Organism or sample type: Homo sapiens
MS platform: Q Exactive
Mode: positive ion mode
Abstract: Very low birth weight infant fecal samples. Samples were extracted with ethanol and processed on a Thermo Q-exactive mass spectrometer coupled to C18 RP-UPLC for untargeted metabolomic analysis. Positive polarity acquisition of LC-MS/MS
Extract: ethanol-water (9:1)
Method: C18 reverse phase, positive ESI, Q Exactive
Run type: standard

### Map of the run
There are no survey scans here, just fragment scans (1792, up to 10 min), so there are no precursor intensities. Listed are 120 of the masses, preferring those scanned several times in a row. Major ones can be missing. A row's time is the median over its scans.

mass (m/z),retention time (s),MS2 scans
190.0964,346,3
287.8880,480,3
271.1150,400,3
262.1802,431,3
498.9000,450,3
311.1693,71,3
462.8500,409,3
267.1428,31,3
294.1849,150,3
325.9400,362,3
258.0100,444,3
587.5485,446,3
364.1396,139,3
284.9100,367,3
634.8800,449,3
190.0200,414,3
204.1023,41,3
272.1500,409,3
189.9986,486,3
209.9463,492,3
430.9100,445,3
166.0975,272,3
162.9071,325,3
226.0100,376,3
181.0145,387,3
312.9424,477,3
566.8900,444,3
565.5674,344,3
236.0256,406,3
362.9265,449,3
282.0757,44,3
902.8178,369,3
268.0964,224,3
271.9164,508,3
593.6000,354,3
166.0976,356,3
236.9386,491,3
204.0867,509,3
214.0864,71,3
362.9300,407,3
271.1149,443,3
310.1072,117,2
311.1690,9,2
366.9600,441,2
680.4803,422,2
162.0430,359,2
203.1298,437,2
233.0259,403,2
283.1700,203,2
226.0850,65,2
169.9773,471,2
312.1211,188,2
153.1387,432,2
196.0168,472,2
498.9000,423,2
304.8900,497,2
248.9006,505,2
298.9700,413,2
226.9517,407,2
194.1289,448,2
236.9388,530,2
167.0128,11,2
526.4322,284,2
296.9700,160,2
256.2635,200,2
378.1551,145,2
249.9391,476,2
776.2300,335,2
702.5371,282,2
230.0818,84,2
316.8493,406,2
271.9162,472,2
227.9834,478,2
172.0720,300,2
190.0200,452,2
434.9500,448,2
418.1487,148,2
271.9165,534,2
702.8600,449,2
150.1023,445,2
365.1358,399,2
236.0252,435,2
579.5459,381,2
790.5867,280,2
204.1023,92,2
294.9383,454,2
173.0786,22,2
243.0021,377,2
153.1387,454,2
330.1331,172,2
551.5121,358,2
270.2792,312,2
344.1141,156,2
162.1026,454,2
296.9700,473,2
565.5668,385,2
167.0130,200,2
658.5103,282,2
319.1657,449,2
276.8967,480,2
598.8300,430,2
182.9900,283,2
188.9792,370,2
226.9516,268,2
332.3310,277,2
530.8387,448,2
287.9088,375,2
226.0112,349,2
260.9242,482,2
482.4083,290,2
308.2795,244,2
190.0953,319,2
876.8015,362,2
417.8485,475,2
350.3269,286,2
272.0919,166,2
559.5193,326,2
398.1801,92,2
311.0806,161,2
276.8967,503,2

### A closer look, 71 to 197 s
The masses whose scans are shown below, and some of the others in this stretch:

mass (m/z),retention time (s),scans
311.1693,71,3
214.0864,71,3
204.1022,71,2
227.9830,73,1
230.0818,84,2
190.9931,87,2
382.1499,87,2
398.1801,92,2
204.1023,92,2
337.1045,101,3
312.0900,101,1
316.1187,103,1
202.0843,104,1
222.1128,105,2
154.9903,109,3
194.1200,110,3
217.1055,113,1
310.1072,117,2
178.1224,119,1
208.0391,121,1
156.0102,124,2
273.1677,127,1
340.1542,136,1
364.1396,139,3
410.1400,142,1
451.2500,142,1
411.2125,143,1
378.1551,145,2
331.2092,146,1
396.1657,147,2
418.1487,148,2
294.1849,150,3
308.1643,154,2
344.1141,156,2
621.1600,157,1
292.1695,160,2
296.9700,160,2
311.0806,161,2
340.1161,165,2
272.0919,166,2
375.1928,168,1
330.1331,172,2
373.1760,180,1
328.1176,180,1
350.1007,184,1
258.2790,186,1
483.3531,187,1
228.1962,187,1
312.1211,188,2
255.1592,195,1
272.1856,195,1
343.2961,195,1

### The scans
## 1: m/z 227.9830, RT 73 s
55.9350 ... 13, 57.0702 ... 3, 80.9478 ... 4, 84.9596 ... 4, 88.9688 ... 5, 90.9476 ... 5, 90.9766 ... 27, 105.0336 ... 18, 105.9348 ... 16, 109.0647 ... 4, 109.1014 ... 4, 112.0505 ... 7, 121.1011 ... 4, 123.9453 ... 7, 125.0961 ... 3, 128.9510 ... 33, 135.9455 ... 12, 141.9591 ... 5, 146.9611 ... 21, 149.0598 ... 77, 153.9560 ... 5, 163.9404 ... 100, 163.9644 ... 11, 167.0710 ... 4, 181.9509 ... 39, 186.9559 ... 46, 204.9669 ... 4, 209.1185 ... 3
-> Reads as inorganic or metal-containing ion. (p = 0.80)

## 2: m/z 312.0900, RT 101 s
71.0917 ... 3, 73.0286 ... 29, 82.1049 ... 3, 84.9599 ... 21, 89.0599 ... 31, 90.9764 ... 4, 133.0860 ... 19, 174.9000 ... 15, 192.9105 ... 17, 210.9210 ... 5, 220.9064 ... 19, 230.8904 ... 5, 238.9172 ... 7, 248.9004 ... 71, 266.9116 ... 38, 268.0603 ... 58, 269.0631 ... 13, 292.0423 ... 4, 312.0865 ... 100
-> By mass alone: 89.0599 C4H9O2+, 73.0286 C3H5O2+.

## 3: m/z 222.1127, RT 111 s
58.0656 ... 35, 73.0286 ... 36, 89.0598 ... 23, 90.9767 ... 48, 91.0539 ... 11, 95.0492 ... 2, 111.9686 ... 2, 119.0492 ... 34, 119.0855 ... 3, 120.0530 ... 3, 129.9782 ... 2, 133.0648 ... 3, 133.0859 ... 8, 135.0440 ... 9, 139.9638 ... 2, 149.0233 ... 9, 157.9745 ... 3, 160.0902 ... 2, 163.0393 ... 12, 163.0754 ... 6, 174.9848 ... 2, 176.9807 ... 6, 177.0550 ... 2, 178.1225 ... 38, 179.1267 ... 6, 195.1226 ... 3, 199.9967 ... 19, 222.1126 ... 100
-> Tentative composition C12H16NO3+. (p = 0.61).
Peak assignments:
  58.0656 C3H8N+
  73.0286 C3H5O2+
  91.0539 C7H7+
  119.0492 C8H7O+
  119.0855 C9H11+
  133.0648 C9H9O+ loss of C3H7NO2
  135.0440 C8H7O2+ loss of C4H9NO
  149.0233 C8H5O3+ loss of C4H11N
  163.0393 C9H7O3+ loss of C3H9N
  163.0754 C10H11O2+ loss of C2H5NO
  177.0550 C10H9O3+ loss of C2H7N
  178.1225 C11H16NO+ loss of CO2
  222.1126 precursor

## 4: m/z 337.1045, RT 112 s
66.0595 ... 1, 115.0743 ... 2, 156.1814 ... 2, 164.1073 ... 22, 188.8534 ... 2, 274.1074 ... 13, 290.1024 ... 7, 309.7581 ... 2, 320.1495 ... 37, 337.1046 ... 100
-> Composition C18H18NaO5+; not identified further. Another ion of the same compound would help confirm this.

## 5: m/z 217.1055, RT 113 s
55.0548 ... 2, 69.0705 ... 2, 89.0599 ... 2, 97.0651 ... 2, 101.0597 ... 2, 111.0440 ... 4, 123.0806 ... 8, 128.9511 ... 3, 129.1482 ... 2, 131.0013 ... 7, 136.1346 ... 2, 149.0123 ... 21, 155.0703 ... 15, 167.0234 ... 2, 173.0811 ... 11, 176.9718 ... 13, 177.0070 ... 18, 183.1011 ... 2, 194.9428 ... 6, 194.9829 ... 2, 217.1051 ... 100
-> By mass alone: 89.0599 C4H9O2+, 55.0548 C4H7+.

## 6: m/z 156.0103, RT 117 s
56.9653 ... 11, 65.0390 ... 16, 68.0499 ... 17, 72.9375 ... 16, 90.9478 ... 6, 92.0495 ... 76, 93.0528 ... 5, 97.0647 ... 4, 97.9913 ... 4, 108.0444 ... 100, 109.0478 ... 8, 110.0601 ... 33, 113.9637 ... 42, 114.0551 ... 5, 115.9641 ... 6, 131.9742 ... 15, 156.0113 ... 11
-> Likely formula C6H5NO2S ([M+H]+, ion C6H6NO2S+). (p = 0.84).
Peak assignments:
  65.0390 C5H5+ loss of CHNO2S
  68.0499 C4H6N+ loss of C2O2S
  92.0495 C6H6N+ loss of O2S
  108.0444 C6H6NO+ loss of OS
  113.9637 C3NO2S+ loss of C3H6
  156.0113 precursor

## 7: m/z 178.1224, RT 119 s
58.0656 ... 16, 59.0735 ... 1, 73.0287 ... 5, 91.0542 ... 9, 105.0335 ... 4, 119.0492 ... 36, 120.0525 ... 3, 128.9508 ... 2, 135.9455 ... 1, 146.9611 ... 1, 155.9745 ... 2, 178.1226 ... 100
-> Likely formula C11H16NO ([M]+, ion C11H16NO+). (p = 0.84).
Peak assignments:
  58.0656 C3H8N+
  91.0542 C7H7+ loss of C4H9NO
  105.0335 C7H5O+ loss of C4H11N
  119.0492 C8H7O+ loss of C3H9N
  178.1226 precursor
Chance of each structure for C11H16NO [M]+:
  trimethyl(phenacyl)azanium, C[N+](C)(C)CC(=O)c1ccccc1 (52%)
  none of these (48%)

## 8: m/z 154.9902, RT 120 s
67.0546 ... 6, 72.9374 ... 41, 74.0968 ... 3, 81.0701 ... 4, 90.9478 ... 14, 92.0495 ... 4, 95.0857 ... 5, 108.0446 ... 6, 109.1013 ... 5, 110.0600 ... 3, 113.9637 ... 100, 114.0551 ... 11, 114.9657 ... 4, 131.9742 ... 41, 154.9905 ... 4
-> Reads as inorganic or metal-containing ion. (p = 0.80)

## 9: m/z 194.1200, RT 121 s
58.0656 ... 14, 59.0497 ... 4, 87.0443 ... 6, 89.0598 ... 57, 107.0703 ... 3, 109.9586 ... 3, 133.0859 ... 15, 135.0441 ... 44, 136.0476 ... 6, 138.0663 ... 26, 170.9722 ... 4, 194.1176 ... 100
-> Likely formula C11H15NO2 ([M+H]+, ion C11H16NO2+). (p = 0.86).
Peak assignments:
  58.0656 C3H8N+
  59.0497 C3H7O+
  87.0443 C4H7O2+
  135.0441 C8H7O2+ loss of C3H9N
  194.1176 precursor

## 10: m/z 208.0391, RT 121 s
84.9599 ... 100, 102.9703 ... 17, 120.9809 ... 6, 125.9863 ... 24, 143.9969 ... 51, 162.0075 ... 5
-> Reads as calcium adduct ion (CaC7H10N3O2+). (p = 0.80)

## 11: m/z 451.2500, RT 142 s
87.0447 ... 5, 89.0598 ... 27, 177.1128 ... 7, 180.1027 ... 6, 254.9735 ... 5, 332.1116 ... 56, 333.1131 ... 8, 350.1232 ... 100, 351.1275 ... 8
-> By mass alone: 89.0598 C4H9O2+, 87.0447 C4H7O2+.

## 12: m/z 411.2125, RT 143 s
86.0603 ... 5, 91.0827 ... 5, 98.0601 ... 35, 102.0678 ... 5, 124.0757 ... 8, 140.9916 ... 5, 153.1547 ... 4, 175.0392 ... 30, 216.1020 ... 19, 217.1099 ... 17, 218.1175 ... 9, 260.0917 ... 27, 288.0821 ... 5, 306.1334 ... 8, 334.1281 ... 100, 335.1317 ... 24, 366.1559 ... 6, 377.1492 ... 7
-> By mass alone: 86.0603 C4H8NO+.

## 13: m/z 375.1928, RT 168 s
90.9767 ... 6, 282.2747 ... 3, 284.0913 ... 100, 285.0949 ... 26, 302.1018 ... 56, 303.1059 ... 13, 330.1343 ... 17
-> Tentative composition C20H27N2O5+. Much of the strong signal is not assigned to this ion.

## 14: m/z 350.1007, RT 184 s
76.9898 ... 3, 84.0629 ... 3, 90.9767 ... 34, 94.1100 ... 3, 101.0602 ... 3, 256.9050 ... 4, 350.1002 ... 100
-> Composition C18H17NNaO5+; not identified further. Another ion of the same compound would help confirm this.

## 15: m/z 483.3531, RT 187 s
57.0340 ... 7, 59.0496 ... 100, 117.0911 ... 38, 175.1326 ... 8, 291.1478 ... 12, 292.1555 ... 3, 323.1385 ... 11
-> Putatively PPG (8) (C24H50O9, [M+H]+): CC(O)COC(C)COC(C)COC(C)COC(C)COC(C)COC(C)COC(C)CO.
Peak assignments:
  57.0340 C3H5O+
  59.0496 C3H7O+
  117.0911 C6H13O2+
  175.1326 C9H19O3+

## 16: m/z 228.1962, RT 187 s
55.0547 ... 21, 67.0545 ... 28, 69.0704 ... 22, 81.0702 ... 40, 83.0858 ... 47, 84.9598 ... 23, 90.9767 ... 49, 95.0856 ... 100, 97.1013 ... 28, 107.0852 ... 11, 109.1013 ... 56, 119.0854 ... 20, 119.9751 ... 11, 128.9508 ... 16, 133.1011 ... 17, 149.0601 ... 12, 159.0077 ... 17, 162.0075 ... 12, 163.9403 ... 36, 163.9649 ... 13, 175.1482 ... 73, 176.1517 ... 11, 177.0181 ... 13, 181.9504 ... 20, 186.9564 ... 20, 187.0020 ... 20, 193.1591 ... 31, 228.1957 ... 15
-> Formula only (level 4): ion C13H26NO2+; adduct uncertain.
Peak assignments:
  55.0547 C4H7+
  67.0545 C5H7+
  69.0704 C5H9+
  81.0702 C6H9+
  83.0858 C6H11+
  95.0856 C7H11+
  97.1013 C7H13+
  107.0852 C8H11+
  109.1013 C8H13+
  119.0854 C9H11+
  133.1011 C10H13+
  175.1482 C13H19+ loss of 2 H2O + NH3
  193.1591 C13H21O+ loss of H2O + NH3
  228.1957 precursor

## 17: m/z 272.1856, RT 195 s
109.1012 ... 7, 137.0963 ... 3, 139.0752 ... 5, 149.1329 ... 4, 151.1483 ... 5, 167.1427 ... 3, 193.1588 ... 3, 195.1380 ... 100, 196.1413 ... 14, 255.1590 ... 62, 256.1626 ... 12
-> Composition C14H26NO4+; not identified further. (p = 1.00).
Peak assignments:
  109.1012 C8H13+
  139.0752 C8H11O2+
  149.1329 C11H17+
  151.1483 C11H19+
  195.1380 C12H19O2+ loss of C2H7NO2
  255.1590 C14H23O4+ loss of NH3

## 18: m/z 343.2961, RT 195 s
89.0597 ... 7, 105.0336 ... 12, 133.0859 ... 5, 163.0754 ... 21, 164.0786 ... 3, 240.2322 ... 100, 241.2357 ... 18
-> Composition C19H39N2O3+; not identified further. (p = 1.00).
Peak assignments:
  105.0336 C7H5O+
  163.0754 C10H11O2+
  240.2322 C15H30NO+

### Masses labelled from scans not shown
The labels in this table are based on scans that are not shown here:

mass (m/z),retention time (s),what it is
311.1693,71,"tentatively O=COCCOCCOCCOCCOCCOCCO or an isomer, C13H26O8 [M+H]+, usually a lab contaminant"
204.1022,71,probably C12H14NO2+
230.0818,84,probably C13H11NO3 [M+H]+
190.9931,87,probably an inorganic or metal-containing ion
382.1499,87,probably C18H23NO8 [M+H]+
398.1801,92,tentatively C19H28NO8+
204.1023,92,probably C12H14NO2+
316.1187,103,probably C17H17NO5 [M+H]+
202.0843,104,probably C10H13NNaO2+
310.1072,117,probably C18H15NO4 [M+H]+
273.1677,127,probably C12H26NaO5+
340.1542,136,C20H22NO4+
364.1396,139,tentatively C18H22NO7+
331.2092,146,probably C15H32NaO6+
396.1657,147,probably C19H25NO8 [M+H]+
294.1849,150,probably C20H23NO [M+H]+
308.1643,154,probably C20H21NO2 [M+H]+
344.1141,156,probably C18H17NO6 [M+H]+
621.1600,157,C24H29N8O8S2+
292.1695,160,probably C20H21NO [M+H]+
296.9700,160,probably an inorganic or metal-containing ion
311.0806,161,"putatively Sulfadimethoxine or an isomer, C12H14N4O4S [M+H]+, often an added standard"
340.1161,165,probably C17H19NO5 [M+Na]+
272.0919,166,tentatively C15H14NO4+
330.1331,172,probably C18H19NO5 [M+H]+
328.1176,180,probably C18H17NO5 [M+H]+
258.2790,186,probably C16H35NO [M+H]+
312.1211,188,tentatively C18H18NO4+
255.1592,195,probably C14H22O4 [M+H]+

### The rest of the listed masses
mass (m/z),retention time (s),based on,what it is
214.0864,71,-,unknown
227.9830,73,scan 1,probably an inorganic or metal-containing ion
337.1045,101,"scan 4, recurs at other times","probably C18H18NaO5+ (perhaps background, or a peak's tail)"
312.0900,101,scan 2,unknown
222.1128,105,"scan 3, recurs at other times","tentatively C12H16NO3+ (perhaps background, or a peak's tail)"
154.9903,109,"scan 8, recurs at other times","probably an inorganic or metal-containing ion (perhaps background, or a peak's tail)"
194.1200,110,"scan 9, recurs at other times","probably C11H15NO2 [M+H]+ (perhaps background, or a peak's tail)"
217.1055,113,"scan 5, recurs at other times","unknown (perhaps background, or a peak's tail)"
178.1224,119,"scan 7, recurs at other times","probably C11H16NO [M]+ (perhaps background, or a peak's tail)"
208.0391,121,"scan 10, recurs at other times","probably a calcium adduct ion (perhaps background, or a peak's tail)"
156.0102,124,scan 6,probably C6H5NO2S [M+H]+
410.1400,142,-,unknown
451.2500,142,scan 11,unknown
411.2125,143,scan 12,unknown
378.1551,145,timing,probably [M+H-H2O]+ of the molecule that gives 396.1657 (C19H25NO8)
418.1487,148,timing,probably [M+Na]+ of the molecule that gives 396.1657 (C19H25NO8)
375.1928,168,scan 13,tentatively C20H27N2O5+ (the spectrum may be mixed)
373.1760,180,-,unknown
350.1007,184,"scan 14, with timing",probably [M+Na]+ of the molecule that gives 328.1176 (C18H17NO5)
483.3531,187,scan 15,"putatively PPG (8), C24H50O9 [M+H]+, usually a lab contaminant"
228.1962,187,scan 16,C13H26NO2+
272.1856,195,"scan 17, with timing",probably [M+NH4]+ of the molecule that gives 255.1592 (C14H22O4)
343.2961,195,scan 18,C19H39N2O3+

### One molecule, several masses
- At 147 s, 3 masses probably come from one molecule, C19H25NO8: 396.1657 [M+H]+, 418.1487 [M+Na]+ and 378.1551 [M+H-H2O]+.
- At 180 s, 2 masses probably come from one molecule, C18H17NO5: 328.1176 [M+H]+ and 350.1007 [M+Na]+.
- At 195 s, 2 masses probably come from one molecule, C14H22O4: 255.1592 [M+H]+ and 272.1856 [M+NH4]+.